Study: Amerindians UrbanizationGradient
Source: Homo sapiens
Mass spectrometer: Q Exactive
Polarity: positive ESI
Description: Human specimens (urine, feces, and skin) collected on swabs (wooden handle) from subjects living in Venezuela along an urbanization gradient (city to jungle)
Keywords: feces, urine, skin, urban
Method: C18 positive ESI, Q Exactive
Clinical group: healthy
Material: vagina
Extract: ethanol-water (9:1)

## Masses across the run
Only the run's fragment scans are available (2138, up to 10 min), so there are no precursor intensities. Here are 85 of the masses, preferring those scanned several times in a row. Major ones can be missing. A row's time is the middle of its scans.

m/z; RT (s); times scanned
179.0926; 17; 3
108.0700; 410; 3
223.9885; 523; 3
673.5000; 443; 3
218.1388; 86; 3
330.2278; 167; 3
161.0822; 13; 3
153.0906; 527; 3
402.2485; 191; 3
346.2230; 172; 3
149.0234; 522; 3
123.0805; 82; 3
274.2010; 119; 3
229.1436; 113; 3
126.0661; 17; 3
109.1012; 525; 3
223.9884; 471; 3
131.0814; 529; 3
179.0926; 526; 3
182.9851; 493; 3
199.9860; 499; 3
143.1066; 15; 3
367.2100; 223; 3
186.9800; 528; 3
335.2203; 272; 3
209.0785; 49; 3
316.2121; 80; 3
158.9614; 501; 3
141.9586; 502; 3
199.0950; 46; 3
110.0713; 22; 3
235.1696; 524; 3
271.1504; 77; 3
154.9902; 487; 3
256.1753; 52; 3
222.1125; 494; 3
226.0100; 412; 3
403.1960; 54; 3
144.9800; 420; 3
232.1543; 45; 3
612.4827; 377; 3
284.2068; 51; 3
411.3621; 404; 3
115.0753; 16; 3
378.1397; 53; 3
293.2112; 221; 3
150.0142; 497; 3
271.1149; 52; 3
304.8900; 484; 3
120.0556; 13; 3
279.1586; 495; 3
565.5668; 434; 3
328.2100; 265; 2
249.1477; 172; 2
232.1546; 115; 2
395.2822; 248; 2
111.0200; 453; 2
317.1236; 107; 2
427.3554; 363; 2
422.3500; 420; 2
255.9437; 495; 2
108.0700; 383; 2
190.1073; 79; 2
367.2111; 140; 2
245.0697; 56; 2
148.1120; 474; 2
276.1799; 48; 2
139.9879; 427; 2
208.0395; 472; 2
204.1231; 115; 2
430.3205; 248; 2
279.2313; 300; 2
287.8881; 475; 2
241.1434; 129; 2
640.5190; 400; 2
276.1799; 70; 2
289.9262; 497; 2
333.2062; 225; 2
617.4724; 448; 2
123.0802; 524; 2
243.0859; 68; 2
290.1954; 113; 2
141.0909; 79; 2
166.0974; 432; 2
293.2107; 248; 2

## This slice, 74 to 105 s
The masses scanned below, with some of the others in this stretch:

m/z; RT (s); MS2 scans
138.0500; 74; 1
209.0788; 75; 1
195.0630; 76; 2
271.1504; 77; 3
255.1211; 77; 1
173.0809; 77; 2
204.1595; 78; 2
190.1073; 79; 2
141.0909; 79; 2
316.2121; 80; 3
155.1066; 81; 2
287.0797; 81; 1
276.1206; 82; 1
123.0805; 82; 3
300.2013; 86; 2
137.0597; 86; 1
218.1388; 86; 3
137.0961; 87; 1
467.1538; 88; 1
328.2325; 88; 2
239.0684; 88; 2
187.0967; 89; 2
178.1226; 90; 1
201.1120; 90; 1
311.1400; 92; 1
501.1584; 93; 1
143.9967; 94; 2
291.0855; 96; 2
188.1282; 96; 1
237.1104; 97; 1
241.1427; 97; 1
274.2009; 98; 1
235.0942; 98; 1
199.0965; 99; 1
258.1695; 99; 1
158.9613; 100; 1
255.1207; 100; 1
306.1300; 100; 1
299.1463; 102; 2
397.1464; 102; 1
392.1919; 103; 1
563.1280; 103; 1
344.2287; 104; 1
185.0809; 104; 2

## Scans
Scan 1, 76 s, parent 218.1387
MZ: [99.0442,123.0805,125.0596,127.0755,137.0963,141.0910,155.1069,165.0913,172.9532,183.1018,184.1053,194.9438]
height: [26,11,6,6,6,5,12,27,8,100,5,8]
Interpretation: C10H20NO4+; most likely C10H16O4 as [M+NH4]+. No structure assigned. Confidence 0.99.
Annotated peaks: m/z 99.0442 C5H7O2+; m/z 125.0596 C7H9O2+; m/z 127.0755 C7H11O2+; m/z 137.0963 C9H13O+; m/z 141.0910 C8H13O2+; m/z 155.1069 C9H15O2+; m/z 165.0913 C10H13O2+; m/z 183.1018 C10H15O3+
Candidates for C10H16O4 [M+NH4]+, with the chance of each: 6,9-dioxo-decanoic acid, CC(=O)CCC(=O)CCCCC(=O)O (0.18); not listed (0.82)

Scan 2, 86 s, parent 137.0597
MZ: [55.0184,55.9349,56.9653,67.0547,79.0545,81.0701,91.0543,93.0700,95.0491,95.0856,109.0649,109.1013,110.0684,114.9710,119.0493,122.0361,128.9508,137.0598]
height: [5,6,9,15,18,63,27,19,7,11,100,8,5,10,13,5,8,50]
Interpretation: The ion is C8H9O2+. Confidence 1.00.
Annotated peaks: m/z 55.0184 C3H3O+; m/z 67.0547 C5H7+; m/z 79.0545 C6H7+; m/z 81.0701 C6H9+; m/z 91.0543 C7H7+; m/z 93.0700 C7H9+; m/z 95.0491 C6H7O+; m/z 109.0649 C7H9O+; m/z 119.0493 C8H7O+; m/z 137.0598 C8H9O2+ precursor

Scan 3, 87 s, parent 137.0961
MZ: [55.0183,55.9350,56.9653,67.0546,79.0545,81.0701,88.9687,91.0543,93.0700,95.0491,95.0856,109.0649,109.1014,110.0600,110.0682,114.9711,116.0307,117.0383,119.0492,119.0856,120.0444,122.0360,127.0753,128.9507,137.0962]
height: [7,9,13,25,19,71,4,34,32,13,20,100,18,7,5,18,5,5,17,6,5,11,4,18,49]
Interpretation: The ion is C9H13O+. Possibly formed in the source. Confidence 1.00.
Annotated peaks: m/z 55.0183 C3H3O+; m/z 67.0546 C5H7+; m/z 79.0545 C6H7+; m/z 81.0701 C6H9+; m/z 91.0543 C7H7+; m/z 93.0700 C7H9+; m/z 95.0491 C6H7O+; m/z 95.0856 C7H11+; m/z 109.0649 C7H9O+; m/z 109.1014 C8H13+; m/z 119.0856 C9H11+; m/z 137.0962 C9H13O+ precursor

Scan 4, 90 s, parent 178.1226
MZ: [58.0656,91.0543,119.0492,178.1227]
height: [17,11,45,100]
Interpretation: The ion is C11H16NO+. Confidence 1.00. Likely class: Benzene and substituted derivatives.
Annotated peaks: m/z 58.0656 C3H8N+; m/z 91.0543 C7H7+; m/z 119.0492 C8H7O+; m/z 178.1227 C11H16NO+ precursor
Candidates for C11H16NO [M]+, with the chance of each: (3-formylphenyl)methyl-trimethylazanium, C[N+](C)(C)Cc1cccc(C=O)c1 (0.31); (2-formylphenyl)methyl-trimethylazanium, C[N+](C)(C)Cc1ccccc1C=O (0.27); trimethyl(phenacyl)azanium, C[N+](C)(C)CC(=O)c1ccccc1 (0.16); (4-formylphenyl)methyl-trimethylazanium, C[N+](C)(C)Cc1ccc(C=O)cc1 (0.04); not listed (0.22)

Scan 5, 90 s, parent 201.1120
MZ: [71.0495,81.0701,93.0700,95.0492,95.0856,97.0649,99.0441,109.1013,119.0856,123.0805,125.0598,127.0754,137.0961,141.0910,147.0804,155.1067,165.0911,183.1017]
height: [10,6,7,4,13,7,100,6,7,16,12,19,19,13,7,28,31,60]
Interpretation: This mass peaks at the same time as that of scan 1, and the two masses fit one molecule, C10H16O4, as [M+NH4]+ there and [M+H]+ here. So this ion is probably C10H17O4+.
Annotated peaks: m/z 71.0495 C4H7O+; m/z 81.0701 C6H9+; m/z 93.0700 C7H9+; m/z 95.0492 C6H7O+; m/z 95.0856 C7H11+; m/z 97.0649 C6H9O+; m/z 99.0441 C5H7O2+; m/z 109.1013 C8H13+; m/z 119.0856 C9H11+; m/z 125.0598 C7H9O2+; m/z 127.0754 C7H11O2+; m/z 137.0961 C9H13O+; m/z 141.0910 C8H13O2+; m/z 147.0804 C10H11O+; m/z 155.1067 C9H15O2+; m/z 165.0911 C10H13O2+; m/z 183.1017 C10H15O3+
Candidates for C10H16O4 [M+H]+, with the chance of each: 6,9-dioxo-decanoic acid, CC(=O)CCC(=O)CCCCC(=O)O (0.31); not listed (0.69)

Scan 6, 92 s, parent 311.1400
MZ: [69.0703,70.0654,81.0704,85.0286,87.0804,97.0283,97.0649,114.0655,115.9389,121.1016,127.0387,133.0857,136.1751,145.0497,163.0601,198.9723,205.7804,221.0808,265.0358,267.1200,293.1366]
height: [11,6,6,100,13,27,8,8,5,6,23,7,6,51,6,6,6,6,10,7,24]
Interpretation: Fragments with one fitting formula: 85.0286 C4H5O2+, 81.0704 C6H9+, 70.0654 C4H8N+, 69.0703 C5H9+.

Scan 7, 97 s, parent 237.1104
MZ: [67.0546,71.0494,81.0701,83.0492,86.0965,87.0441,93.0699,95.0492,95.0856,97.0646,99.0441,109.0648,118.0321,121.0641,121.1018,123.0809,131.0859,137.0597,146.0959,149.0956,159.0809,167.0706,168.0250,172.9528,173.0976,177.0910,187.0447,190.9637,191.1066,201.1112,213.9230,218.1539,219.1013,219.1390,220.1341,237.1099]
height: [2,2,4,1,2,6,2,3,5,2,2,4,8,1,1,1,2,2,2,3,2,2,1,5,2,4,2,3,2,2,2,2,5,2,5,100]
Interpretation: Mass differences fit H2O to 219.1013. Fragments with one fitting formula: 146.0959 C10H12N+, 95.0856 C7H11+, 93.0699 C7H9+, 87.0441 C4H7O2+, 86.0965 C5H12N+, 81.0701 C6H9+, 67.0546 C5H7+.

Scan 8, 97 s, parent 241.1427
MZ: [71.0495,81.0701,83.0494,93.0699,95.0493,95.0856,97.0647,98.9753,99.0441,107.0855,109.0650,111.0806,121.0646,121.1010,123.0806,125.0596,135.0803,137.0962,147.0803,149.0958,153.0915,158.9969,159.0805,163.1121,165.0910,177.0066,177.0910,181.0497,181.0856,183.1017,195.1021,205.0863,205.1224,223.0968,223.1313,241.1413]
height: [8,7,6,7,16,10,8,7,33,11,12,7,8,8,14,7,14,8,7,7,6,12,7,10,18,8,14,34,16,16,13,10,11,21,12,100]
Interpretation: Mass differences fit H2O to 223.1313, 2 H2O to 205.1224, C2H6O to 195.1021, C6H10O4 to 95.0856. Fragments with one fitting formula: 107.0855 C8H11+, 95.0856 C7H11+, 93.0699 C7H9+, 81.0701 C6H9+, 71.0495 C4H7O+.

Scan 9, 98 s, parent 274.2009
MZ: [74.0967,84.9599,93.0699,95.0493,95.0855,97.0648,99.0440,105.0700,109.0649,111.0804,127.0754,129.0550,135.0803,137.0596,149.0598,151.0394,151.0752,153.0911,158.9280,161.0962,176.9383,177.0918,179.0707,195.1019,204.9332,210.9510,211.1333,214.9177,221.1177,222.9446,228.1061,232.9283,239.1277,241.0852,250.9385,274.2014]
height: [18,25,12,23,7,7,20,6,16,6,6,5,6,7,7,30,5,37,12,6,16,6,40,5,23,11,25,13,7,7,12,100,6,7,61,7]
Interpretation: Tentative composition C14H28NO4+. This scan alone may not settle the call. Some main peaks are unassigned, so the spectrum may be mixed.

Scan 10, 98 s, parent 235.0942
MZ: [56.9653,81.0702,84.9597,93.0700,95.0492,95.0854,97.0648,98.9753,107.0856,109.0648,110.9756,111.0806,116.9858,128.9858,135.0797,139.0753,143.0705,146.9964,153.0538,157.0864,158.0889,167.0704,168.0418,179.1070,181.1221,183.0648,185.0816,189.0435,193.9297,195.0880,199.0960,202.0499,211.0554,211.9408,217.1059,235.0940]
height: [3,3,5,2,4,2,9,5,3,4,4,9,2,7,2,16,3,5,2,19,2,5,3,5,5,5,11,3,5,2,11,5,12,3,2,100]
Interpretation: C11H16NaO4+; most likely C11H16O4 as [M+Na]+. No structure assigned. This scan alone may not settle the call. Confidence 0.81.
Annotated peaks: m/z 81.0702 C6H9+; m/z 93.0700 C7H9+; m/z 95.0492 C6H7O+; m/z 95.0854 C7H11+; m/z 97.0648 C6H9O+; m/z 107.0856 C8H11+; m/z 109.0648 C7H9O+; m/z 111.0806 C7H11O+; m/z 135.0797 C9H11O+; m/z 139.0753 C8H11O2+; m/z 143.0705 C7H11O3+; m/z 153.0538 C8H9O3+; m/z 157.0864 C8H13O3+; m/z 167.0704 C9H11O3+; m/z 183.0648 C9H11O4+; m/z 185.0816 C9H13O4+; m/z 199.0960 C10H15O4+; m/z 235.0940 C11H16NaO4+ precursor

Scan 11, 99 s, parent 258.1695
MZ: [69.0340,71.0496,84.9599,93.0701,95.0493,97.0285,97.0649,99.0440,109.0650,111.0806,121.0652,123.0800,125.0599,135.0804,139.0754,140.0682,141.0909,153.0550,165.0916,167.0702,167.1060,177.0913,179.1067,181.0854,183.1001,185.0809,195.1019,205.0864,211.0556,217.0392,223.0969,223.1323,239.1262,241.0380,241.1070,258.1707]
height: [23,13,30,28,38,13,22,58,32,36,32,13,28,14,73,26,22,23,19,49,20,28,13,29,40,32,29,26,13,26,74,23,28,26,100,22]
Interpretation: C13H24NO4+; most likely C13H20O4 as [M+NH4]+. No structure assigned. Confidence 0.84.
Annotated peaks: m/z 69.0340 C4H5O+; m/z 71.0496 C4H7O+; m/z 93.0701 C7H9+; m/z 95.0493 C6H7O+; m/z 97.0285 C5H5O2+; m/z 97.0649 C6H9O+; m/z 99.0440 C5H7O2+; m/z 109.0650 C7H9O+; m/z 111.0806 C7H11O+; m/z 121.0652 C8H9O+; m/z 125.0599 C7H9O2+; m/z 135.0804 C9H11O+; m/z 139.0754 C8H11O2+; m/z 141.0909 C8H13O2+; m/z 165.0916 C10H13O2+; m/z 167.1060 C10H15O2+; m/z 177.0913 C11H13O2+; m/z 179.1067 C11H15O2+; m/z 181.0854 C10H13O3+; m/z 185.0809 C9H13O4+; m/z 195.1019 C11H15O3+; m/z 223.1323 C13H19O3+; m/z 258.1707 C13H24NO4+ precursor

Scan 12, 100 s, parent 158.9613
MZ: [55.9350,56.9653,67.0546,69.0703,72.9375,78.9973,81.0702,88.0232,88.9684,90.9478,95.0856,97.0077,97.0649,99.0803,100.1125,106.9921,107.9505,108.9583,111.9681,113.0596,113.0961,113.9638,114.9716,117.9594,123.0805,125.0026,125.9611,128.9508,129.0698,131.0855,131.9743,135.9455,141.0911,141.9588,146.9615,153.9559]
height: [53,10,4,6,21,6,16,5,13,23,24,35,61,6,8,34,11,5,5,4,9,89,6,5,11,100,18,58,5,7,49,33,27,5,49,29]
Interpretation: Reads as salt cluster ion. Confidence 0.97.

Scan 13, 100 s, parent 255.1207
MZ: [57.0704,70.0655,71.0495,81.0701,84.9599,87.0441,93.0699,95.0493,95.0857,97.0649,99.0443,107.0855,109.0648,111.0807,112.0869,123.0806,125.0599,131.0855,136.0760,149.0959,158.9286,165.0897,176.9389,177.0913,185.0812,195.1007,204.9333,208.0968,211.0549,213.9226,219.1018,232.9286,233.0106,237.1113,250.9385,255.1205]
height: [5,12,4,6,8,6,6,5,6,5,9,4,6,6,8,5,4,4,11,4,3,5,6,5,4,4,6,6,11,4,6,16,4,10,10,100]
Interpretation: Mass differences fit H2O to 237.1113, C2H4O2 to 195.1007. Fragments with one fitting formula: 131.0855 C10H11+, 107.0855 C8H11+, 95.0857 C7H11+, 93.0699 C7H9+, 87.0441 C4H7O2+, 81.0701 C6H9+, 71.0495 C4H7O+, 70.0655 C4H8N+, 57.0704 C4H9+.

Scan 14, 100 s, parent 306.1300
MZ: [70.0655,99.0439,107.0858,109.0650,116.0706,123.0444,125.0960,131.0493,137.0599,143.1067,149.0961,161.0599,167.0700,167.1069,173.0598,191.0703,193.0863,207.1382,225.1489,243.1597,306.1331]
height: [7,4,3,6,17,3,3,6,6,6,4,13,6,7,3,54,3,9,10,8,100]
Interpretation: Fragments with one fitting formula: 116.0706 C5H10NO2+, 107.0858 C8H11+, 70.0655 C4H8N+.

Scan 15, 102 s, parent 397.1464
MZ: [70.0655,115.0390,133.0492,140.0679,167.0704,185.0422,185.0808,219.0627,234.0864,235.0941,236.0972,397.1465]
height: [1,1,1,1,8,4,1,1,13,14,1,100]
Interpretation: [M+Na]+ of C17H26O9; a weak lead is Dihydrosyringin, COc1cc(CCCO)cc(OC)c1OC1OC(CO)C(O)C(O)C1O or something close to it. Confidence 0.51.
Annotated peaks: m/z 115.0390 C5H7O3+; m/z 133.0492 C5H9O4+; m/z 167.0704 C9H11O3+; m/z 185.0422 C6H10NaO5+; m/z 185.0808 C9H13O4+; m/z 219.0627 C10H12NaO4+; m/z 234.0864 C11H15NaO4+•; m/z 235.0941 C11H16NaO4+; m/z 397.1465 C17H26NaO9+ precursor
Candidates for C17H26O9 [M+Na]+, with the chance of each: Dihydrosyringin, COc1cc(CCCO)cc(OC)c1OC1OC(CO)C(O)C(O)C1O (0.41); not listed (0.59)

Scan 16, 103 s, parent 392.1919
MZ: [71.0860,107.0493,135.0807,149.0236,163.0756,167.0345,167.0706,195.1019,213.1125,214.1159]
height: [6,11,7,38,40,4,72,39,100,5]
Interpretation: Elutes with scan 15, and the two masses fit one molecule, C17H26O9, as [M+Na]+ there and [M+NH4]+ here. [M+NH4]+ of C17H26O9; a weak lead is Dihydrosyringin, COc1cc(CCCO)cc(OC)c1OC1OC(CO)C(O)C(O)C1O or something close to it. Confidence 0.62.
Annotated peaks: m/z 71.0860 C5H11+; m/z 107.0493 C7H7O+; m/z 135.0807 C9H11O+; m/z 149.0236 C8H5O3+; m/z 163.0756 C10H11O2+; m/z 167.0345 C8H7O4+; m/z 167.0706 C9H11O3+; m/z 195.1019 C11H15O3+; m/z 213.1125 C11H17O4+

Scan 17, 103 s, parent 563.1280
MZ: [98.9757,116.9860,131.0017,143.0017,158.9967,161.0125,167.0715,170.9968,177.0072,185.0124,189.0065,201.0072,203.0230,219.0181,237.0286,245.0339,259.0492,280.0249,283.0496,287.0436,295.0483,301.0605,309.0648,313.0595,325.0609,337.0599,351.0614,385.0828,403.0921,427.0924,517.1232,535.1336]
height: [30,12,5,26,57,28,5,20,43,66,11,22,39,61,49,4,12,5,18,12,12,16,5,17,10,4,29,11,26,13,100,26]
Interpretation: Candidate ion formulas, none certain: C19H33O15P2+ 0.18. Mass differences fit CO to 535.1336, CH2O2 to 517.1232.

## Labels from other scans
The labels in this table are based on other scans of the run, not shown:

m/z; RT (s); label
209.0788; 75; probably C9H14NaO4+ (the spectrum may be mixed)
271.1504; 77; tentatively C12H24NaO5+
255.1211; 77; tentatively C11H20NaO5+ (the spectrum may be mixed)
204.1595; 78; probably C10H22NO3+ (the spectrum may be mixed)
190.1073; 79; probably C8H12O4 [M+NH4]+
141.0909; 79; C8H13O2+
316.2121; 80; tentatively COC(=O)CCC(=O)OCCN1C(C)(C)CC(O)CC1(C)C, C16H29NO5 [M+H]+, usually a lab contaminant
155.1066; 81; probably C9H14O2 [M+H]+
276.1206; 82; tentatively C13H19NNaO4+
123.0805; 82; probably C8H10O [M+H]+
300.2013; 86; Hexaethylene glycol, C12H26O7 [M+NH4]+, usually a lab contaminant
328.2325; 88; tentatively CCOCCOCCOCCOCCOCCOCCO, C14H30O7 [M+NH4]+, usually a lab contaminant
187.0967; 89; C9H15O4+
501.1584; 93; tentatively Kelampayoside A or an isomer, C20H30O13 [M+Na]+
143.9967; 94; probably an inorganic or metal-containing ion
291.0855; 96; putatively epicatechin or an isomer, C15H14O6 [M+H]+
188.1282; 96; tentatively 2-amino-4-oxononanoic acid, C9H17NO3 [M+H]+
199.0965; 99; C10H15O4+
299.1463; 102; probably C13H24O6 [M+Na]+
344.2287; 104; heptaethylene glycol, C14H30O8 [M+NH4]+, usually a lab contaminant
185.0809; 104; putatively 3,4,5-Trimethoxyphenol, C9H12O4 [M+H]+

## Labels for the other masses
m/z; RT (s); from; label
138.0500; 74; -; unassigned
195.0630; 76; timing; probably [M+Na]+ of the molecule that gives 190.1073 (C8H12O4)
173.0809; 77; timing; probably [M+H]+ of the molecule that gives 190.1073 (C8H12O4)
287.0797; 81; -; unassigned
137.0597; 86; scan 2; C8H9O2+
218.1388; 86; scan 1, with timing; probably [M+NH4]+ of the molecule that gives 201.1120 (C10H16O4)
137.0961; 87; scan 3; C9H13O+
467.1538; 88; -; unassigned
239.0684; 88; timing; probably [M+K]+ of the molecule that gives 201.1120 (C10H16O4)
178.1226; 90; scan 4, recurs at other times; C11H16NO+ (perhaps background, or a peak's tail)
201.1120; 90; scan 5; probably C10H16O4 [M+H]+
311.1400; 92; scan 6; unassigned
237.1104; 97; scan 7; unassigned
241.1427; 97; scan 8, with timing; probably [M+H]+ of the molecule that gives 258.1695 (C13H20O4)
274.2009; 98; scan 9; tentatively C14H28NO4+ (the spectrum may be mixed)
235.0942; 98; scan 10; probably C11H16O4 [M+Na]+
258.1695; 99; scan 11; probably C13H20O4 [M+NH4]+
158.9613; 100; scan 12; probably a salt cluster ion
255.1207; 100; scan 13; unassigned
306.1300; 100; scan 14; unassigned
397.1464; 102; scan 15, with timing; probably [M+Na]+ of the molecule that gives 392.1919 (tentatively Dihydrosyringin or an isomer)
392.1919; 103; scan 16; tentatively Dihydrosyringin or an isomer, C17H26O9 [M+NH4]+
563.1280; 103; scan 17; unassigned

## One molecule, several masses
- At 79 s, 3 masses probably come from one molecule, C8H12O4: 190.1073 [M+NH4]+, 173.0809 [M+H]+ and 195.0630 [M+Na]+.
- At 90 s, 3 masses probably come from one molecule, C10H16O4: 201.1120 [M+H]+, 218.1388 [M+NH4]+ and 239.0684 [M+K]+.
- At 99 s, 2 masses probably come from one molecule, C13H20O4: 258.1695 [M+NH4]+ and 241.1427 [M+H]+.
- At 103 s, 2 masses probably come from one molecule, tentatively Dihydrosyringin or an isomer (C17H26O9): 392.1919 [M+NH4]+ and 397.1464 [M+Na]+.